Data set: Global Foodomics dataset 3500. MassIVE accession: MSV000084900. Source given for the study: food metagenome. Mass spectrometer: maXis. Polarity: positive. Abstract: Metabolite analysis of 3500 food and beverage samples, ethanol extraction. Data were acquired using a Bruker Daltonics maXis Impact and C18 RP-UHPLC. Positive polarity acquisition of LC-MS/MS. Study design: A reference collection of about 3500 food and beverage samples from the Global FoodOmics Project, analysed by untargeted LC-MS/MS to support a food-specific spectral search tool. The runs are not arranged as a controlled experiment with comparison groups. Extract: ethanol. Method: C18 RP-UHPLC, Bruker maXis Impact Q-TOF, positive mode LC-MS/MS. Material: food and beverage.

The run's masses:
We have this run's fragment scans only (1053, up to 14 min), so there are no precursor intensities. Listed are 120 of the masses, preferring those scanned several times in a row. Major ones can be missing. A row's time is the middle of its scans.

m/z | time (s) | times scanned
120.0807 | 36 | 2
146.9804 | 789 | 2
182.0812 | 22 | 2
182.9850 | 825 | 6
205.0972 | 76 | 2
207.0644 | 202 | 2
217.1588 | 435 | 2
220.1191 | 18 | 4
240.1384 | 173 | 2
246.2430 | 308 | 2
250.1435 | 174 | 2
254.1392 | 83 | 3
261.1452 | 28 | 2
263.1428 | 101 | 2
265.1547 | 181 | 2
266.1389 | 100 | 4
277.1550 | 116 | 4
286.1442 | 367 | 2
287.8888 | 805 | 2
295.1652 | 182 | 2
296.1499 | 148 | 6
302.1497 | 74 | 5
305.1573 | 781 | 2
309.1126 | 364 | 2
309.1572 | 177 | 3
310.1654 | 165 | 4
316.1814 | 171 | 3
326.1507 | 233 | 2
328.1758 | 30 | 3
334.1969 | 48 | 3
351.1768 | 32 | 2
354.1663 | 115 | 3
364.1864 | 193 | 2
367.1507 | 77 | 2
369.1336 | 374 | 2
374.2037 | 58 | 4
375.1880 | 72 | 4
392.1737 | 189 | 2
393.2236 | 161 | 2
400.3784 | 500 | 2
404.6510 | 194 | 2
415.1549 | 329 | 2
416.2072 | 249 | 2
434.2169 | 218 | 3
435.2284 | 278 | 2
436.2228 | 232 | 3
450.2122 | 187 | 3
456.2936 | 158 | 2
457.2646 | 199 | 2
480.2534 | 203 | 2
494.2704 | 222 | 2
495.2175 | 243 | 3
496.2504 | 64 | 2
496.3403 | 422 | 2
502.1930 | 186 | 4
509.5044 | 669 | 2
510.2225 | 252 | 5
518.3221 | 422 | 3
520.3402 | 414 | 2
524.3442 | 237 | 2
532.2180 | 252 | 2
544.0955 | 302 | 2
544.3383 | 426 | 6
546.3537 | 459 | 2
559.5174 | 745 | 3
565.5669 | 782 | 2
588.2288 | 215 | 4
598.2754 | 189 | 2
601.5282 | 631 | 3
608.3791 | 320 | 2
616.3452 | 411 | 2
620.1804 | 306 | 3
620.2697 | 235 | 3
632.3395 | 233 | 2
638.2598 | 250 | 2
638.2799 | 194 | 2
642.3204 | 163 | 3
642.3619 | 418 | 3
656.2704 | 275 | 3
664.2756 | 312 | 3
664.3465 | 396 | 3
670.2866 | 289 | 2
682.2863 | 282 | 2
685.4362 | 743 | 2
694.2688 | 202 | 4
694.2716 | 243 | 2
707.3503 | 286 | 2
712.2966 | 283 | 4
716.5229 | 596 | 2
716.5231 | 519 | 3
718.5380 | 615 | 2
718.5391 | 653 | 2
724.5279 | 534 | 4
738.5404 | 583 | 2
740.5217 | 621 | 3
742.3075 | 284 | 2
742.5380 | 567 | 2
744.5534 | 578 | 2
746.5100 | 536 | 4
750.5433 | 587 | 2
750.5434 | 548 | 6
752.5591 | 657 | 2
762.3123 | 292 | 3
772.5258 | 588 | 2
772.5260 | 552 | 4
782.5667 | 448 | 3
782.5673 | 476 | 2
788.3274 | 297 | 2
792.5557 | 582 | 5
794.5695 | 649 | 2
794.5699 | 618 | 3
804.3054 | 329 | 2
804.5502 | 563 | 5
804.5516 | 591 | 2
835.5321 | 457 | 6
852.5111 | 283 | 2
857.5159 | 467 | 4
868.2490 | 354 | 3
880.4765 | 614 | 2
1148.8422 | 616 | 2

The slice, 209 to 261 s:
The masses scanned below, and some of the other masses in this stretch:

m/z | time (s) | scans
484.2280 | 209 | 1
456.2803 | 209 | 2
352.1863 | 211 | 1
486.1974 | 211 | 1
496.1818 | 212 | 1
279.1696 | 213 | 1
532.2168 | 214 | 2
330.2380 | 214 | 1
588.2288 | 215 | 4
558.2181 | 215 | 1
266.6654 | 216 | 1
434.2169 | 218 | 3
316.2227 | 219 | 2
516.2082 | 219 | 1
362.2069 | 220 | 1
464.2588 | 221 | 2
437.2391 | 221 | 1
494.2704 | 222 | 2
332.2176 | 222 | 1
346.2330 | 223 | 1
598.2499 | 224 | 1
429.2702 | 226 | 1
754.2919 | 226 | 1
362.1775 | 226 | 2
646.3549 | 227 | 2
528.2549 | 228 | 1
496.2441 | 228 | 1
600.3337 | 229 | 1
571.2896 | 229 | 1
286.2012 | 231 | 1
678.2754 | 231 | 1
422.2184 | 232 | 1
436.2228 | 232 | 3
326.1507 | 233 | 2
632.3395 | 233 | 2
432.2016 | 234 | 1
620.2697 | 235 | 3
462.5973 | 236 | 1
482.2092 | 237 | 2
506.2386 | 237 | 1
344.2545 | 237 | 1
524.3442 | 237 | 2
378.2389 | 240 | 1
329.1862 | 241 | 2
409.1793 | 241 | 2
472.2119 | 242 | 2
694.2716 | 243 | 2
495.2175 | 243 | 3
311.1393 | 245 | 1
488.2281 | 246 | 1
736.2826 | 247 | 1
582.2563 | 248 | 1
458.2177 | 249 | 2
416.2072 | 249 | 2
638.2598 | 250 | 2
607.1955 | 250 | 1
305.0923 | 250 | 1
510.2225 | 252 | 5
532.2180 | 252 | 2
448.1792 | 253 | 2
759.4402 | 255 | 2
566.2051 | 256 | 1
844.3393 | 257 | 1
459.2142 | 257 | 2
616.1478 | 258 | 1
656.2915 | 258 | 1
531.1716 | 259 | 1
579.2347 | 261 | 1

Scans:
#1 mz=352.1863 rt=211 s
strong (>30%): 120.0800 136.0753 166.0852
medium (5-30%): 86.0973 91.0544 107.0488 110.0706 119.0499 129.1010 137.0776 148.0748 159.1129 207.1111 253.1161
C17H26N3O5+; most likely C17H25N3O5 as [M+H]+. No structure assigned. Estimated probability 0.95.
Annotated peaks: m/z 159.1129 C7H15N2O2+; m/z 148.0748 C9H10NO+; m/z 136.0753 C8H10NO+; m/z 120.0800 C8H10N+; m/z 119.0499 C8H7O+; m/z 110.0706 C5H8N3+; m/z 107.0488 C7H7O+; m/z 91.0544 C7H7+; m/z 86.0973 C5H12N+

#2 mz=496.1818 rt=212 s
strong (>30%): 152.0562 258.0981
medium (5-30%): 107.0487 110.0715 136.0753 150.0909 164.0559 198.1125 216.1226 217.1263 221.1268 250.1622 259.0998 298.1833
Ion formula probably C23H30NO11+. Estimated probability 0.52.
Annotated peaks: m/z 258.0981 C11H16NO6+; m/z 216.1226 C10H18NO4+; m/z 198.1125 C10H16NO3+; m/z 164.0559 C5H10NO5+; m/z 152.0562 C4H10NO5+; m/z 150.0909 C9H12NO+; m/z 136.0753 C8H10NO+; m/z 107.0487 C7H7O+

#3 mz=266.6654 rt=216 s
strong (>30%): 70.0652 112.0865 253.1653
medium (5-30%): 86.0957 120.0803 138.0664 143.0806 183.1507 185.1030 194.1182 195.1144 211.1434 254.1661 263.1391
Unassigned.

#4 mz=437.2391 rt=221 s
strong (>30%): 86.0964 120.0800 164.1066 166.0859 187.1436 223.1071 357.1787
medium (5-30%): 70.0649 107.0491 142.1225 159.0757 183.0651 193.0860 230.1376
C21H33N4O6+; most likely C21H32N4O6 as [M+H]+. No structure assigned. Estimated probability 0.93. Class: Polypeptides.
Structure candidates for C21H32N4O6 [M+H]+, most likely first: CC(C)CC(N)C(=O)NC(C(=O)NCC(=O)NC(Cc1ccccc1)C(=O)O)C(C)O (in silico), p=0.07; CCC(C)C(N)C(=O)NC(C(=O)NCC(=O)NC(Cc1ccccc1)C(=O)O)C(C)O (in silico), p=0.04; not listed, p=0.89
Annotated peaks: m/z 223.1071 C11H15N2O3+; m/z 193.0860 C11H13O3+; m/z 187.1436 C9H19N2O2+; m/z 183.0651 C9H11O4+; m/z 166.0859 C9H12NO2+; m/z 164.1066 C10H14NO+; m/z 159.0757 C6H11N2O3+; m/z 142.1225 C8H16NO+; m/z 120.0800 C8H10N+; m/z 107.0491 C7H7O+; m/z 86.0964 C5H12N+; m/z 70.0649 C4H8N+

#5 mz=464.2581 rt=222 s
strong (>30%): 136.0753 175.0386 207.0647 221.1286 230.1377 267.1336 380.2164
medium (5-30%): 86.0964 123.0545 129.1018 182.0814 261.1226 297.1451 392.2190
Fragments with one fitting formula: 136.0753 C8H10NO+, 86.0964 C5H12N+.

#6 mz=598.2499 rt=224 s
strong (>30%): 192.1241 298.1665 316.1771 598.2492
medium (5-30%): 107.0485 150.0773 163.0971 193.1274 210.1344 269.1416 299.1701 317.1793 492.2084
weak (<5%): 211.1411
Fragments with one fitting formula: 150.0773 C6H8N5+.

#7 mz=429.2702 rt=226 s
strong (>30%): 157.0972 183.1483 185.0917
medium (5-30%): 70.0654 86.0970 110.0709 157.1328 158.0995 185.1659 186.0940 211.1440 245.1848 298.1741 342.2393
C20H37N4O6+; most likely C20H36N4O6 as [M+H]+. No structure assigned. Estimated probability 0.99. Class: Polypeptides.
Annotated peaks: m/z 342.2393 C17H32N3O4+ (C3H5NO2 lost); m/z 211.1440 C11H19N2O2+; m/z 185.0917 C8H13N2O3+; m/z 183.1483 C10H19N2O+; m/z 157.1328 C8H17N2O+; m/z 157.0972 C7H13N2O2+; m/z 110.0709 C5H8N3+; m/z 86.0970 C5H12N+; m/z 70.0654 C4H8N+

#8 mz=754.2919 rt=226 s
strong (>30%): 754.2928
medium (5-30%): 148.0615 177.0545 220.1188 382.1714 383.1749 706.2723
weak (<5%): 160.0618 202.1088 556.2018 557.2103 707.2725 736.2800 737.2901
Precursor loses H2O to 736.2800. Fragments with one fitting formula: 160.0618 C7H6N5+, 148.0615 C6H6N5+. Formula candidates: C38H38F2N9O6+ 0.17; C36H43F2N7O7P+ 0.17.

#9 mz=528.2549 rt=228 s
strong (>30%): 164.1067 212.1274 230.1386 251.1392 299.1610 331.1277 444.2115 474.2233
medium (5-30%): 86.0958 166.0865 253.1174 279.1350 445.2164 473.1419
Precursor loses 3 H2O to 474.2233. Fragments with one fitting formula: 166.0865 C9H12NO2+, 164.1067 C10H14NO+, 86.0958 C5H12N+.

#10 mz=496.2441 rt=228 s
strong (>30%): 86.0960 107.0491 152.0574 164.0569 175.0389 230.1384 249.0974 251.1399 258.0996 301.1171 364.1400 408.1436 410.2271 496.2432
Fragments with one fitting formula: 164.0569 C6H6N5O+, 107.0491 C7H7O+, 86.0960 C5H12N+.

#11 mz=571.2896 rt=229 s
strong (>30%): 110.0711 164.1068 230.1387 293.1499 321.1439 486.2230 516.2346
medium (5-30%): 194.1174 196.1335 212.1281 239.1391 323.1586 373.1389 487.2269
Fragments with one fitting formula: 164.1068 C10H14NO+, 110.0711 C5H8N3+.

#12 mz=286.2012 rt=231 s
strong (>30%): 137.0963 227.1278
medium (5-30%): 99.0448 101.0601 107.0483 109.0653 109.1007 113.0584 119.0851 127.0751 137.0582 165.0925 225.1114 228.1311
Composition C15H28NO4+; not identified further. Estimated probability 0.99.
Annotated peaks: m/z 227.1278 C12H19O4+ (C3H9N lost); m/z 137.0963 C9H13O+; m/z 127.0751 C7H11O2+; m/z 119.0851 C9H11+; m/z 109.1007 C8H13+; m/z 109.0653 C7H9O+; m/z 107.0483 C7H7O+; m/z 101.0601 C5H9O2+; m/z 99.0448 C5H7O2+

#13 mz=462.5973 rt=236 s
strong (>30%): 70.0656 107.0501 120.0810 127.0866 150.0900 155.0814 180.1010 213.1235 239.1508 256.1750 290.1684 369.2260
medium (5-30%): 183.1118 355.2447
Fragments with one fitting formula: 155.0814 C7H11N2O2+, 127.0866 C6H11N2O+, 120.0810 C8H10N+, 70.0656 C4H8N+.

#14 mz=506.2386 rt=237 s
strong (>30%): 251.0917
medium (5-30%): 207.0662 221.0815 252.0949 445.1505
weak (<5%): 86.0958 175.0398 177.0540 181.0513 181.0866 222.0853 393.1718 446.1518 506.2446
Ion formula probably C26H36NO9+. Estimated probability 0.53.
Annotated peaks: m/z 251.0917 C13H15O5+; m/z 221.0815 C12H13O4+

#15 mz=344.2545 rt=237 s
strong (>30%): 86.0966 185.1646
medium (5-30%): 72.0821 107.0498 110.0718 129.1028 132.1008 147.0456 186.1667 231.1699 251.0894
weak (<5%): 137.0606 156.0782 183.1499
C17H34N3O4+; most likely C17H33N3O4 as [M+H]+. No structure assigned. Estimated probability 0.97. Class: Polypeptides.
Annotated peaks: m/z 231.1699 C11H23N2O3+; m/z 185.1646 C10H21N2O+; m/z 183.1499 C10H19N2O+; m/z 137.0606 C8H9O2+; m/z 129.1028 C6H13N2O+; m/z 110.0718 C5H8N3+; m/z 107.0498 C7H7O+; m/z 86.0966 C5H12N+

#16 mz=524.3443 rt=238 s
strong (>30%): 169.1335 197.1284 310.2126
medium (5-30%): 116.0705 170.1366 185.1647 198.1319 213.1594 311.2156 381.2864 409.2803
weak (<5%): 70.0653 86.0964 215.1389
C26H46N5O6+; most likely C26H45N5O6 as [M+H]+. No structure assigned. Estimated probability 0.97. Class: Polypeptides.
Structure candidates for C26H45N5O6 [M+H]+, most likely first: CC(C)CC(NC(=O)C(N)C(C)C)C(=O)N1CCCC1C(=O)NC(C(=O)N1CCCC1C(=O)O)C(C)C, p=0.45; CCC(C)C(NC(=O)C(N)C(C)C)C(=O)N1CCCC1C(=O)NC(C(=O)N1CCCC1C(=O)O)C(C)C (in silico), p=0.05; not listed, p=0.50
Annotated peaks: m/z 409.2803 C21H37N4O4+; m/z 381.2864 C20H37N4O3+; m/z 310.2126 C16H28N3O3+; m/z 213.1594 C11H21N2O2+; m/z 197.1284 C10H17N2O2+; m/z 185.1647 C10H21N2O+; m/z 169.1335 C9H17N2O+; m/z 116.0705 C5H10NO2+; m/z 70.0653 C4H8N+

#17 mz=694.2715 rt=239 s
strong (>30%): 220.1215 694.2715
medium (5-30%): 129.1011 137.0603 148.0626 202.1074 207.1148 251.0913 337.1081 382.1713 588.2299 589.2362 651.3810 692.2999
Fragments with one fitting formula: 137.0603 C8H9O2+.

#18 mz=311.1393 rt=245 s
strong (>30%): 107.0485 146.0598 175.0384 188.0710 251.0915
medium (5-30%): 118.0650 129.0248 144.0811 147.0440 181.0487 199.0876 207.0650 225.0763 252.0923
C18H19N2O3+; most likely C18H18N2O3 as [M+H]+. No structure assigned. Estimated probability 0.90.
Annotated peaks: m/z 199.0876 C12H11N2O+; m/z 188.0710 C11H10NO2+; m/z 175.0384 C10H7O3+; m/z 147.0440 C9H7O2+; m/z 146.0598 C9H8NO+; m/z 144.0811 C10H10N+; m/z 118.0650 C8H8N+; m/z 107.0485 C7H7O+

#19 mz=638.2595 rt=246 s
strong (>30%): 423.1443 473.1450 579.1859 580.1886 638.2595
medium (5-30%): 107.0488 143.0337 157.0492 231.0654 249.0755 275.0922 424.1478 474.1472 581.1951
Precursor loses C3H9N to 579.1859. Fragments with one fitting formula: 107.0488 C7H7O+.

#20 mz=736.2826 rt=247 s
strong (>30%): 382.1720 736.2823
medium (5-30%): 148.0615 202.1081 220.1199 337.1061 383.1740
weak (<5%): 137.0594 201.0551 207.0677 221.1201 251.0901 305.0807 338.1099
Fragments with one fitting formula: 148.0615 C6H6N5+.

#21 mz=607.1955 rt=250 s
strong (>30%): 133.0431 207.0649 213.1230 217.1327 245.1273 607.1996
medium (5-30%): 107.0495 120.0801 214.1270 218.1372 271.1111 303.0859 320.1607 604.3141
Fragments with one fitting formula: 107.0495 C7H7O+.

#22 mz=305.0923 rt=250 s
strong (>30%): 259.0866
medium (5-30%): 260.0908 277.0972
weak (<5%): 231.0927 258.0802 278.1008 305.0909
C18H13N2O3+; most likely C18H12N2O3 as [M+H]+. No structure assigned. Estimated probability 0.98.
Structure candidates for C18H12N2O3 [M+H]+, most likely first: O=C(O)c1cc2c([nH]c3ccccc32)c(-c2ccc(O)cc2)n1, p=0.47; O=C(O)c1cc2c([nH]c3ccccc32)c(-c2cccc(O)c2)n1, p=0.13; 6-phenoxy-9H-pyrido[3,4-b]indole-3-carboxylic acid, O=C(O)c1cc2c(cn1)[nH]c1ccc(Oc3ccccc3)cc12, p=0.05; not listed, p=0.35
Annotated peaks: m/z 305.0909 C18H13N2O3+ (precursor); m/z 277.0972 C17H13N2O2+ (CO lost); m/z 259.0866 C17H11N2O+ (CH2O2 lost)

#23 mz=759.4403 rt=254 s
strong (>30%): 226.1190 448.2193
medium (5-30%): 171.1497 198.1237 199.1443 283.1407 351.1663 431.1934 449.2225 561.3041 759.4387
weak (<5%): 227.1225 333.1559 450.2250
C37H59N8O9+; most likely C37H58N8O9 as [M+H]+. No structure assigned. Estimated probability 0.92.
Annotated peaks: m/z 759.4387 C37H59N8O9+ (precursor); m/z 448.2193 C21H30N5O6+; m/z 431.1934 C21H27N4O6+; m/z 226.1190 C10H16N3O3+; m/z 199.1443 C10H19N2O2+; m/z 198.1237 C9H16N3O2+; m/z 171.1497 C9H19N2O+

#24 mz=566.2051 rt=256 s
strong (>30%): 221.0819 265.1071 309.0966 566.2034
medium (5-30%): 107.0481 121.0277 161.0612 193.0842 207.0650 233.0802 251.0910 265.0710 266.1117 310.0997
Unassigned.

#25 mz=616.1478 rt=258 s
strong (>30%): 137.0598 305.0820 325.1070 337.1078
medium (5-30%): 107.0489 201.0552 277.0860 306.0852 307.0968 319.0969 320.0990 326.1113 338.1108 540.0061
Fragments with one fitting formula: 137.0598 C8H9O2+, 107.0489 C7H7O+.

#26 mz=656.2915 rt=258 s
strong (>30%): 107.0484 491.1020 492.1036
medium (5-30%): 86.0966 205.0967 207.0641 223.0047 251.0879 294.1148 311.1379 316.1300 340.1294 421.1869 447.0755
Fragments with one fitting formula: 86.0966 C5H12N+.

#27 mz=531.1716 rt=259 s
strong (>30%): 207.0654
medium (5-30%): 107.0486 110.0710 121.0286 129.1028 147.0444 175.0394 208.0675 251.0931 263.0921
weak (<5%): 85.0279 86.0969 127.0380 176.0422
Composition C23H31O14+; not identified further. Estimated probability 1.00. Class: Cinnamic acids and derivatives.
Annotated peaks: m/z 263.0921 C14H15O5+; m/z 207.0654 C11H11O4+; m/z 175.0394 C10H7O3+; m/z 147.0444 C9H7O2+; m/z 127.0380 C6H7O3+; m/z 121.0286 C7H5O2+; m/z 107.0486 C7H7O+

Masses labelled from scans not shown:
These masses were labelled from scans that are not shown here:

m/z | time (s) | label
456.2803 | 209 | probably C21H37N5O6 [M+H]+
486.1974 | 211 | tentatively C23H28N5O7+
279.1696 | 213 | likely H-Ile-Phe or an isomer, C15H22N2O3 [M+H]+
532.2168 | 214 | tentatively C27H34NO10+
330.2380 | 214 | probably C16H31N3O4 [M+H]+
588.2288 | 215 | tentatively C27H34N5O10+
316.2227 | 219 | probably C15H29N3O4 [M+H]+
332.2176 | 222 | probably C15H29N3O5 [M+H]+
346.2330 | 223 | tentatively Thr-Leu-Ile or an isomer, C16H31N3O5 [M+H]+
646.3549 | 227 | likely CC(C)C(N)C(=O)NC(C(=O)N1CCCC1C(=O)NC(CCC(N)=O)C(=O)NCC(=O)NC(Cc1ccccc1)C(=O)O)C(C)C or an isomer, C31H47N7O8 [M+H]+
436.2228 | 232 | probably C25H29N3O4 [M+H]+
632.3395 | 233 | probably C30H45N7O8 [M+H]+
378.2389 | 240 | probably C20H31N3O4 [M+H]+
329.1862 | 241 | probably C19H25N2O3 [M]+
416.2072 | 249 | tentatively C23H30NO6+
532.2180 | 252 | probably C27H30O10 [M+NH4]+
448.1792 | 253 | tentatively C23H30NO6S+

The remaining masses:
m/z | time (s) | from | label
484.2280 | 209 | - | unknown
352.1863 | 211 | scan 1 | probably C17H25N3O5 [M+H]+
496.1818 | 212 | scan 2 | tentatively C23H30NO11+
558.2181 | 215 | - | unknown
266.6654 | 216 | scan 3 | unknown
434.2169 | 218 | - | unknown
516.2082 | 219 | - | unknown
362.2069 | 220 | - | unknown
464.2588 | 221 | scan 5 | unknown
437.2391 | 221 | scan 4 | probably C21H32N4O6 [M+H]+
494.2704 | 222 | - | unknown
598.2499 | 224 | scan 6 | unknown
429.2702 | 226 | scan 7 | probably C20H36N4O6 [M+H]+
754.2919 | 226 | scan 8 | unknown
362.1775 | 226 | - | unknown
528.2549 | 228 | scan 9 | unknown
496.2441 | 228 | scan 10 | unknown
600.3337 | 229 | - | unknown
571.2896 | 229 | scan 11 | unknown
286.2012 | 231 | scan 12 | C15H28NO4+
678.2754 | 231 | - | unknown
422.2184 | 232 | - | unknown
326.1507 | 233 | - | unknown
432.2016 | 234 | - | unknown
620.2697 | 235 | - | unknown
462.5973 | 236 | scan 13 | unknown
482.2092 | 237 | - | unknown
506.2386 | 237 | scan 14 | tentatively C26H36NO9+
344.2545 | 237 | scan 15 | probably C17H33N3O4 [M+H]+
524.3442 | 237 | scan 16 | probably C26H45N5O6 [M+H]+
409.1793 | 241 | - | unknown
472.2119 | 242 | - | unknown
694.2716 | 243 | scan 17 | unknown
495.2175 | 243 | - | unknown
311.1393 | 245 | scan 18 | probably C18H18N2O3 [M+H]+
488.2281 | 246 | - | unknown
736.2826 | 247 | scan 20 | unknown
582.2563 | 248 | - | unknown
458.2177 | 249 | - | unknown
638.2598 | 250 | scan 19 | unknown
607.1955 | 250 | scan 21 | unknown
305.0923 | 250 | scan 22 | probably C18H12N2O3 [M+H]+
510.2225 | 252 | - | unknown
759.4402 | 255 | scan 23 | probably C37H58N8O9 [M+H]+
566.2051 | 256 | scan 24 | unknown
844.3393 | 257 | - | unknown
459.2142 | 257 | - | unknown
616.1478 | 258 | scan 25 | unknown
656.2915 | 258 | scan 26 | unknown
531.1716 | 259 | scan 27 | C23H31O14+
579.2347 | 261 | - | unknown